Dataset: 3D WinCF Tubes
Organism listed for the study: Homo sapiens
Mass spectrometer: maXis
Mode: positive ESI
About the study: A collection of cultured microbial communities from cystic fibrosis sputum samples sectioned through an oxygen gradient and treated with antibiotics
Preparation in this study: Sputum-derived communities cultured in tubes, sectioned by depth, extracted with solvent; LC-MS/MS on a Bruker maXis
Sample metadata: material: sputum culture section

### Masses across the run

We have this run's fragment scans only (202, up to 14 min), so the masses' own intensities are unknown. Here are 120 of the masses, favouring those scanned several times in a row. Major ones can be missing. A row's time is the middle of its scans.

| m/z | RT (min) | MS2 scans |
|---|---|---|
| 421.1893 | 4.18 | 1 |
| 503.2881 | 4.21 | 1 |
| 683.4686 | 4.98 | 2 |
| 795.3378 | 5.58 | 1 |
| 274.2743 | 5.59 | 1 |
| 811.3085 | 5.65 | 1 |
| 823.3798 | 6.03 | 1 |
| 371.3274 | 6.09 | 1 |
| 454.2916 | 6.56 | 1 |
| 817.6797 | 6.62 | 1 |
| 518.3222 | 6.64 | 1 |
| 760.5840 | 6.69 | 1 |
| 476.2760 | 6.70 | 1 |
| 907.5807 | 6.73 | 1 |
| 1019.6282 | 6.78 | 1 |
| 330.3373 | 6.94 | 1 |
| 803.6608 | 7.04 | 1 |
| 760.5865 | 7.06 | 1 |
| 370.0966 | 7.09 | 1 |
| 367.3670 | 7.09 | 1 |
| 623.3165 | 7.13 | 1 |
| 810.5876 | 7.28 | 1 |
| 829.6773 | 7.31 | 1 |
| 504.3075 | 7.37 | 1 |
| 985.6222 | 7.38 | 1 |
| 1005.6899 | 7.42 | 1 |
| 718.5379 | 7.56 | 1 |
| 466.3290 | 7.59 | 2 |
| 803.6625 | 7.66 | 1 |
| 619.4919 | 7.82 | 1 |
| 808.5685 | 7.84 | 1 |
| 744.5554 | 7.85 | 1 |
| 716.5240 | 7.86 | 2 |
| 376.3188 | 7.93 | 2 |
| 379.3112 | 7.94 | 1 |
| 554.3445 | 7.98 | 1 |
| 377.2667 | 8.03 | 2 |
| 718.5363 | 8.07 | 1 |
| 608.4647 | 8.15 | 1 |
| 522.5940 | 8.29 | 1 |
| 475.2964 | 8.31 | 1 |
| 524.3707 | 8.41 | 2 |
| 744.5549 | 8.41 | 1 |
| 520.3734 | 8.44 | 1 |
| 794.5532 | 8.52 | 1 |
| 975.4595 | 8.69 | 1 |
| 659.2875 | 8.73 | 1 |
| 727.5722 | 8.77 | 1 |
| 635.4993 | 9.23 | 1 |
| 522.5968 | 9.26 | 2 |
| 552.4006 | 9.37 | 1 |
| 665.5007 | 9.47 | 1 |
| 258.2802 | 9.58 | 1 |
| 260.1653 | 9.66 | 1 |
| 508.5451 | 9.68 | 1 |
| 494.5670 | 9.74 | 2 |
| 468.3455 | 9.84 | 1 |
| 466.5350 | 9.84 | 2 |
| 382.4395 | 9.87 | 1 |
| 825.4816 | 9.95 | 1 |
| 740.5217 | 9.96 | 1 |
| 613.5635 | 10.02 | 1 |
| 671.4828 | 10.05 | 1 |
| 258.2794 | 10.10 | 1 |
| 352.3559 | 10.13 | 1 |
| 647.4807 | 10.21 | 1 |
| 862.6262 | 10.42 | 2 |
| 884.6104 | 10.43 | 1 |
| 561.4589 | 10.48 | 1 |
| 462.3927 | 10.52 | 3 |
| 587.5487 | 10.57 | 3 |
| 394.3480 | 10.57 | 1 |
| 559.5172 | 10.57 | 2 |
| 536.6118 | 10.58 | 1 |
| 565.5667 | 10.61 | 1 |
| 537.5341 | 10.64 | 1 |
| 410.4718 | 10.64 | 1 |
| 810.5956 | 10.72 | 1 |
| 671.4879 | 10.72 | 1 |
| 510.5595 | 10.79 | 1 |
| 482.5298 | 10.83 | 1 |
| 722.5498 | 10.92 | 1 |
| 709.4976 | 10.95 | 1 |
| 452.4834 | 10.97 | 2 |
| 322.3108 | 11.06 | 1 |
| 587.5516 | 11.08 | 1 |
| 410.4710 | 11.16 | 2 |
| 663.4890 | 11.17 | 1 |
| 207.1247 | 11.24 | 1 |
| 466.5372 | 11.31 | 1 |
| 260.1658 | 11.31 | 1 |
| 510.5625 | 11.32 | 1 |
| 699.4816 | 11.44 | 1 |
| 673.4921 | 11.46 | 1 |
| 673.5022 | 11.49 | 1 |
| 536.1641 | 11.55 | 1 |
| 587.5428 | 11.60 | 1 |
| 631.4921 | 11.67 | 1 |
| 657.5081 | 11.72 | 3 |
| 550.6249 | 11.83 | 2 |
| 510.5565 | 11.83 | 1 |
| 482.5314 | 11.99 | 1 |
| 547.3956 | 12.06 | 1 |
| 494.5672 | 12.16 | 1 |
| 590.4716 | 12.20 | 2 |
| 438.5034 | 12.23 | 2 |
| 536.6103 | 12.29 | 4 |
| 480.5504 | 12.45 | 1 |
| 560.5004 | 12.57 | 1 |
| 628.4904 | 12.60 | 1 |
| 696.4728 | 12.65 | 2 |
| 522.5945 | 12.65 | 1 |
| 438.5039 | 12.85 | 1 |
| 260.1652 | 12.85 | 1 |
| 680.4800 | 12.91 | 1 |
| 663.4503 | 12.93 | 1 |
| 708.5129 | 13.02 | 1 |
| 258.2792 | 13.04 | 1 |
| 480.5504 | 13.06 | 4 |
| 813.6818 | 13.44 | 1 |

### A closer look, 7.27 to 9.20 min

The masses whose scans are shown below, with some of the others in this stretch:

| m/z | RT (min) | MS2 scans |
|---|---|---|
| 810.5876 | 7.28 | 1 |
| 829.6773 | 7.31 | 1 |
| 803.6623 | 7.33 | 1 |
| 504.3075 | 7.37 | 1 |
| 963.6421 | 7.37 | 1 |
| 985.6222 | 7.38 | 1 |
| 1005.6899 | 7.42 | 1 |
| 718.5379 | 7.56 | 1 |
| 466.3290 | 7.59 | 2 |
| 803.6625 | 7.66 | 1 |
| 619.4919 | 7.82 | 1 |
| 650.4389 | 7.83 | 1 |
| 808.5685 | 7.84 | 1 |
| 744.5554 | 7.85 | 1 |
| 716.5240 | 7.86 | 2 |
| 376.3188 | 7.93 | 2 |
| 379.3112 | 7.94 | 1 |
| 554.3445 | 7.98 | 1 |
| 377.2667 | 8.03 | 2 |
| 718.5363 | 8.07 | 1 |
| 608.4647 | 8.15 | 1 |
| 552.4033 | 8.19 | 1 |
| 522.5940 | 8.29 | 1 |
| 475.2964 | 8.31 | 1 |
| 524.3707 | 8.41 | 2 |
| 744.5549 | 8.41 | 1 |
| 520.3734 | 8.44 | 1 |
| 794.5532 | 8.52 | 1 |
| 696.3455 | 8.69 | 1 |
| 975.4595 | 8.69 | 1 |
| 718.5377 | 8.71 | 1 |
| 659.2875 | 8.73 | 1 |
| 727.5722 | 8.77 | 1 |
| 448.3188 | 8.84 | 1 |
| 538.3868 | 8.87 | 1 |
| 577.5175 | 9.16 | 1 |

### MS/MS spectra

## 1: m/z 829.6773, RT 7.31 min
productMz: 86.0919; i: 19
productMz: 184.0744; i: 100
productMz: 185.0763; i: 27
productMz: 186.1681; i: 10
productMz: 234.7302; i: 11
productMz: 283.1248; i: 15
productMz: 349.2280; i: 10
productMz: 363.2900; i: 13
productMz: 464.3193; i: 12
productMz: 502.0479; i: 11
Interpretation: Best ion formula, uncertain: C47H94N2O7P+.

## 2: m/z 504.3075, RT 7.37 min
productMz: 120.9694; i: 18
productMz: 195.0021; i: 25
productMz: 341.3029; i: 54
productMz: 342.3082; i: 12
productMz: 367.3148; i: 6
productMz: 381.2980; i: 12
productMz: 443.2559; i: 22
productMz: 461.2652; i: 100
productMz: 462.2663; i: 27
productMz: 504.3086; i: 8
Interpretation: [M+Na]+ of C23H48NO7P. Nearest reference: LPE 18:0; the fit is partial. Belongs to lysophosphatidylethanolamine.
Assigned peaks: 504.3086 precursor | 461.2652 C21H43NaO7P+ (loss of C2H5N) | 381.2980 C21H42NaO4+ | 341.3029 C21H41O3+ | 195.0021 C3H9NaO6P+ | 120.9694 C2H2O4P+

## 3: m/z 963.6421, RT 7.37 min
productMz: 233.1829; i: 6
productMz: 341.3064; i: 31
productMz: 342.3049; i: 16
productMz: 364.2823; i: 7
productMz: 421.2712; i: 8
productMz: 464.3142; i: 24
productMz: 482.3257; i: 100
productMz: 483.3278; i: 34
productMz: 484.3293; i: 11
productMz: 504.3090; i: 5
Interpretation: Comes out with scan 2, and together they fit one molecule, C23H48NO7P, as [M+Na]+ there and [2M+H]+ here. That would make the ion C46H97N2O14P2+.
Assigned peaks: 364.2823 C22H38NO3+

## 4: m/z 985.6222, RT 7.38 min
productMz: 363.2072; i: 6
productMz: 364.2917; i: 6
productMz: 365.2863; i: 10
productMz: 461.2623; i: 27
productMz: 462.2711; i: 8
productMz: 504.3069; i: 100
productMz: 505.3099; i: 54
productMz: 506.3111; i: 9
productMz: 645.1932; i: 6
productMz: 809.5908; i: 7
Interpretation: Appears at about the same time as scan 2, and together they fit one molecule, C23H48NO7P, as [M+Na]+ there and [2M+Na]+ here. The ion is then C46H96N2NaO14P2+.

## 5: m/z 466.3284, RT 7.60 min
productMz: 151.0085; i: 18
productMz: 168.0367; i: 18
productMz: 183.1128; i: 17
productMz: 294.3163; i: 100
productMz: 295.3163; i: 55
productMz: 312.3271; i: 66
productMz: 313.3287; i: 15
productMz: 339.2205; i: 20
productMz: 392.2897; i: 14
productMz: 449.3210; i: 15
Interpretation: Tentatively the lipid LPE O-18:1 (C23H48NO6P, [M+H]+).
Assigned peaks: 392.2897 C20H43NO4P+ (loss of C3H6O2) | 312.3271 C20H42NO+ | 294.3163 C20H40N+ | 183.1128 C7H20O3P+

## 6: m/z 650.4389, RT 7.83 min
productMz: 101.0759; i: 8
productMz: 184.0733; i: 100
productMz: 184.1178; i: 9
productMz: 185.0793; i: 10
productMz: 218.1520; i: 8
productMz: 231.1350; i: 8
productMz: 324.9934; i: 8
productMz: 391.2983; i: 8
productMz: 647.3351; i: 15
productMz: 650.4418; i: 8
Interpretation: Likely the lipid PC 25:1;O (C33H64NO9P, [M+H]+).
Assigned peaks: 650.4418 precursor | 391.2983 C21H44O4P+ | 218.1520 C14H20NO+

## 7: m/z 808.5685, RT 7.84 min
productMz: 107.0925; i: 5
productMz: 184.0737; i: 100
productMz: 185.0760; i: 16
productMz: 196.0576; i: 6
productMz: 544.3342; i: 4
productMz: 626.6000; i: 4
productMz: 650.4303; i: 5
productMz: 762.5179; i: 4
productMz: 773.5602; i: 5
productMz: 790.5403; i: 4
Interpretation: Likely formula C42H82NO11P ([M+H]+, ion C42H83NO11P+). Likely class: Glycerophospholipids.
Candidates, with the chance of each: CCCCCCCCCCCCCCCC(=O)OCC(COP(=O)([O-])OCC[N+](C)(C)C)OC(=O)CCCCCCCC1OOC(CCCCCCCC)O1 as [M+H]+ 44% | CCCCCCCCCCCCCCCC(=O)OCC(COP(=O)(O)OCC[N+](C)(C)C)OC(=O)CCCCCCCC1OOOC1CCCCCCCC as [M]+ 8% | other 48%

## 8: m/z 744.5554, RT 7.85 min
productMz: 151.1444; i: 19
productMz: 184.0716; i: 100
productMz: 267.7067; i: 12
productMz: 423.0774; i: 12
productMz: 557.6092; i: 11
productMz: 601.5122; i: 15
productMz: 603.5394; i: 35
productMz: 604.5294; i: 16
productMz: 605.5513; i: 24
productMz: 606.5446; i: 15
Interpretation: Best ion formula, uncertain: C41H79NO8P+. Likely class: Glycerophospholipids.
Assigned peaks: 606.5446 C38H72NO4+ | 605.5513 C39H73O4+ | 604.5294 C38H70NO4+

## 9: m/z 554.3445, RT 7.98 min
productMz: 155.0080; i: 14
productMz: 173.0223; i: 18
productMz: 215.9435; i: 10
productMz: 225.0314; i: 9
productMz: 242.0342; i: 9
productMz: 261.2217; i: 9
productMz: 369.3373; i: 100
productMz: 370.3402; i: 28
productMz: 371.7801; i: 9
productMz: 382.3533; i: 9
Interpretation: Best ion formula, uncertain: C26H53NO9P+. Likely class: Glycerophospholipids.
Assigned peaks: 369.3373 C23H45O3+ | 261.2217 C18H29O+

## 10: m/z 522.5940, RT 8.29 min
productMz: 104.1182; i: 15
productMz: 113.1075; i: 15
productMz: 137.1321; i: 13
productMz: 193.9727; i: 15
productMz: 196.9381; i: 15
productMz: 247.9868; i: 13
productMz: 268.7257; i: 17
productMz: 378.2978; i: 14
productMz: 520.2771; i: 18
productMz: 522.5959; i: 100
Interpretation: Best ion formula, uncertain: C36H76N+. A better scan would help confirm this. Much of the strong signal is not assigned to this ion.

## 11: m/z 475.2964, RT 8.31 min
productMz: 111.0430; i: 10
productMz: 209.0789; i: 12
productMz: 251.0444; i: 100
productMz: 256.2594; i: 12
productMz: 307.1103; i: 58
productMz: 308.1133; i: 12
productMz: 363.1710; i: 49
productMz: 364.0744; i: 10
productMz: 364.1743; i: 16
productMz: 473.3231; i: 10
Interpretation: Best ion formula, uncertain: C28H44O4P+. Likely class: Organic phosphoric acids and derivatives.
Assigned peaks: 363.1710 C20H28O4P+ | 307.1103 C16H20O4P+ | 251.0444 C12H12O4P+
Candidates for C28H43O4P [M+H]+, with the chance of each: CC(C)(C)CC(C)(C)c1ccc(OP(=O)(O)Oc2ccc(C(C)(C)CC(C)(C)C)cc2)cc1 38% | bis(4-tert-butylphenyl) 2-ethylhexyl phosphate, CCCCC(CC)COP(=O)(Oc1ccc(C(C)(C)C)cc1)Oc1ccc(C(C)(C)C)cc1 9% | bis(2,4-ditert-butylphenyl) hydrogen phosphate, CC(C)(C)c1ccc(OP(=O)(O)Oc2ccc(C(C)(C)C)cc2C(C)(C)C)c(C(C)(C)C)c1 5% | other 48%

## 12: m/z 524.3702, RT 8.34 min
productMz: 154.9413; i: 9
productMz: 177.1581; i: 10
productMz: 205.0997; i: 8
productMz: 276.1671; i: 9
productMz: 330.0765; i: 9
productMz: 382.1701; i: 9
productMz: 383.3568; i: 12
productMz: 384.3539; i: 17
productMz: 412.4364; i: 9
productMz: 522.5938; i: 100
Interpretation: Best ion formula, uncertain: C26H55NO7P+. Much of the strong signal is not assigned to this ion.

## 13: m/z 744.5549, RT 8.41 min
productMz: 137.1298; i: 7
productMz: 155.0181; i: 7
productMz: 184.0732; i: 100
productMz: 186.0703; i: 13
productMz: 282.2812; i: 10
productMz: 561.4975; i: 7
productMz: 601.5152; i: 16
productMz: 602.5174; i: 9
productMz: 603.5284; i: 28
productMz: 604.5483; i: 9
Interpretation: Best ion formula, uncertain: C41H79NO8P+. Likely class: Glycerophospholipids.
Assigned peaks: 601.5152 C39H69O4+

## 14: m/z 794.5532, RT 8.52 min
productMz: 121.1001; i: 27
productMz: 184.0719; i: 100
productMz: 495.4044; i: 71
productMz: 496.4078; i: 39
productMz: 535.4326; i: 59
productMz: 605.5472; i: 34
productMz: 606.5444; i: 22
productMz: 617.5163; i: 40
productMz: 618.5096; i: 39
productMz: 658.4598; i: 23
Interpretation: Not annotated.

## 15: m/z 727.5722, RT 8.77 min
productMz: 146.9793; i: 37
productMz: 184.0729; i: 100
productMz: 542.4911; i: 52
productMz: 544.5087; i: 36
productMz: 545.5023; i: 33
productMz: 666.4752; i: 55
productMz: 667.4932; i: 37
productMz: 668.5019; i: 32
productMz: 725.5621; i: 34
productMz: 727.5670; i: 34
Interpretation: Tentatively the lipid SM 36:3;O2 (C41H79N2O6P, [M+H]+). A better scan would help confirm this.
Assigned peaks: 668.5019 C38H71NO6P+ (loss of C3H9N) | 544.5087 C36H66NO2+ | 542.4911 C36H64NO2+

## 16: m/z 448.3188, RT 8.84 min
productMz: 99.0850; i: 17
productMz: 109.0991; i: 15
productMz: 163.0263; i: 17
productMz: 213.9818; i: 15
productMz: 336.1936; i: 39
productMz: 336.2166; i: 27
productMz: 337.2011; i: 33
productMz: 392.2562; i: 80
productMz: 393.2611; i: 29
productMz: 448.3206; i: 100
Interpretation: Precursor loses C4H8 to 392.2562.

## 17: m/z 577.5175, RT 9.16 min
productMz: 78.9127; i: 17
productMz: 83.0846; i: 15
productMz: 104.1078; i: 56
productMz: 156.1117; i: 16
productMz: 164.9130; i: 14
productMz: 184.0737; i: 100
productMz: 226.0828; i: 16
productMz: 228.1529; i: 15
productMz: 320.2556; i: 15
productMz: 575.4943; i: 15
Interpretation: Low-mass fragments fit 104.1078 C5H14NO+, 83.0846 C6H11+. Often a marker: 104.1078 (choline); isomers are possible.

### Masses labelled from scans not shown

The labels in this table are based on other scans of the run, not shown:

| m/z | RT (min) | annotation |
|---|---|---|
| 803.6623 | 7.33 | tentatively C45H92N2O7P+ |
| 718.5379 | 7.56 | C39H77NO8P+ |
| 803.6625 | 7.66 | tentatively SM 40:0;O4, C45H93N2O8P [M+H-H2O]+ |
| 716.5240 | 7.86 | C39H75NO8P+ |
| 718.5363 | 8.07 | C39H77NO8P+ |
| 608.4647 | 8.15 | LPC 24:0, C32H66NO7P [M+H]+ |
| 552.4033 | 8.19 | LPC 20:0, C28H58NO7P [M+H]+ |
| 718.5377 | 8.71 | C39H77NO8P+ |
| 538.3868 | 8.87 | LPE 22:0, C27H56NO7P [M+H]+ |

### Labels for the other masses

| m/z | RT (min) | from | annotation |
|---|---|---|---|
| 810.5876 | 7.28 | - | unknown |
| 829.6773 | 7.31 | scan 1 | tentatively C47H94N2O7P+ |
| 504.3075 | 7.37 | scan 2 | tentatively LPE 18:0 or an isomer, C23H48NO7P [M+Na]+ |
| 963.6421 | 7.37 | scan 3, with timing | probably [2M+H]+ of the molecule that gives 504.3075 (tentatively LPE 18:0 or an isomer) |
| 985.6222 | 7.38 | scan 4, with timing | probably [2M+Na]+ of the molecule that gives 504.3075 (tentatively LPE 18:0 or an isomer) |
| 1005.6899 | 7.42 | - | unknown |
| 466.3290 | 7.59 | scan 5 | tentatively LPE O-18:1, C23H48NO6P [M+H]+ |
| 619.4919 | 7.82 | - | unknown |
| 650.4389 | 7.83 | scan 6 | likely PC 25:1;O, C33H64NO9P [M+H]+ |
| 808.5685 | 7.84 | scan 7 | probably C42H82NO11P [M+H]+ |
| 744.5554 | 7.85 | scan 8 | tentatively C41H79NO8P+ |
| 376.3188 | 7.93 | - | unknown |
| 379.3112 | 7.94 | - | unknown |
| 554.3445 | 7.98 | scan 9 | tentatively C26H53NO9P+ |
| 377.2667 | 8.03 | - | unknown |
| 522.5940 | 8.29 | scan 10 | tentatively C36H76N+ (the spectrum may be mixed) |
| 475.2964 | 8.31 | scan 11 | tentatively C28H44O4P+ |
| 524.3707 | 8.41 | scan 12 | tentatively C26H55NO7P+ (the spectrum may be mixed) |
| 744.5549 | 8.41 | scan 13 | tentatively C41H79NO8P+ |
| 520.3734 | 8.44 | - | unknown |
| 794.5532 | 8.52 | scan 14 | unknown |
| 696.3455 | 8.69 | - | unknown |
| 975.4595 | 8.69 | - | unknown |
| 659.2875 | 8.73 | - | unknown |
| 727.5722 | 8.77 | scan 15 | tentatively SM 36:3;O2, C41H79N2O6P [M+H]+ |
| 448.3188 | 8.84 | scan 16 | unknown |
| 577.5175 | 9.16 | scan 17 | unknown |

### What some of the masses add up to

- At 7.37 min, 3 masses probably come from one molecule, tentatively LPE 18:0 or an isomer (C23H48NO7P): 504.3075 [M+Na]+, 963.6421 [2M+H]+ and 985.6222 [2M+Na]+.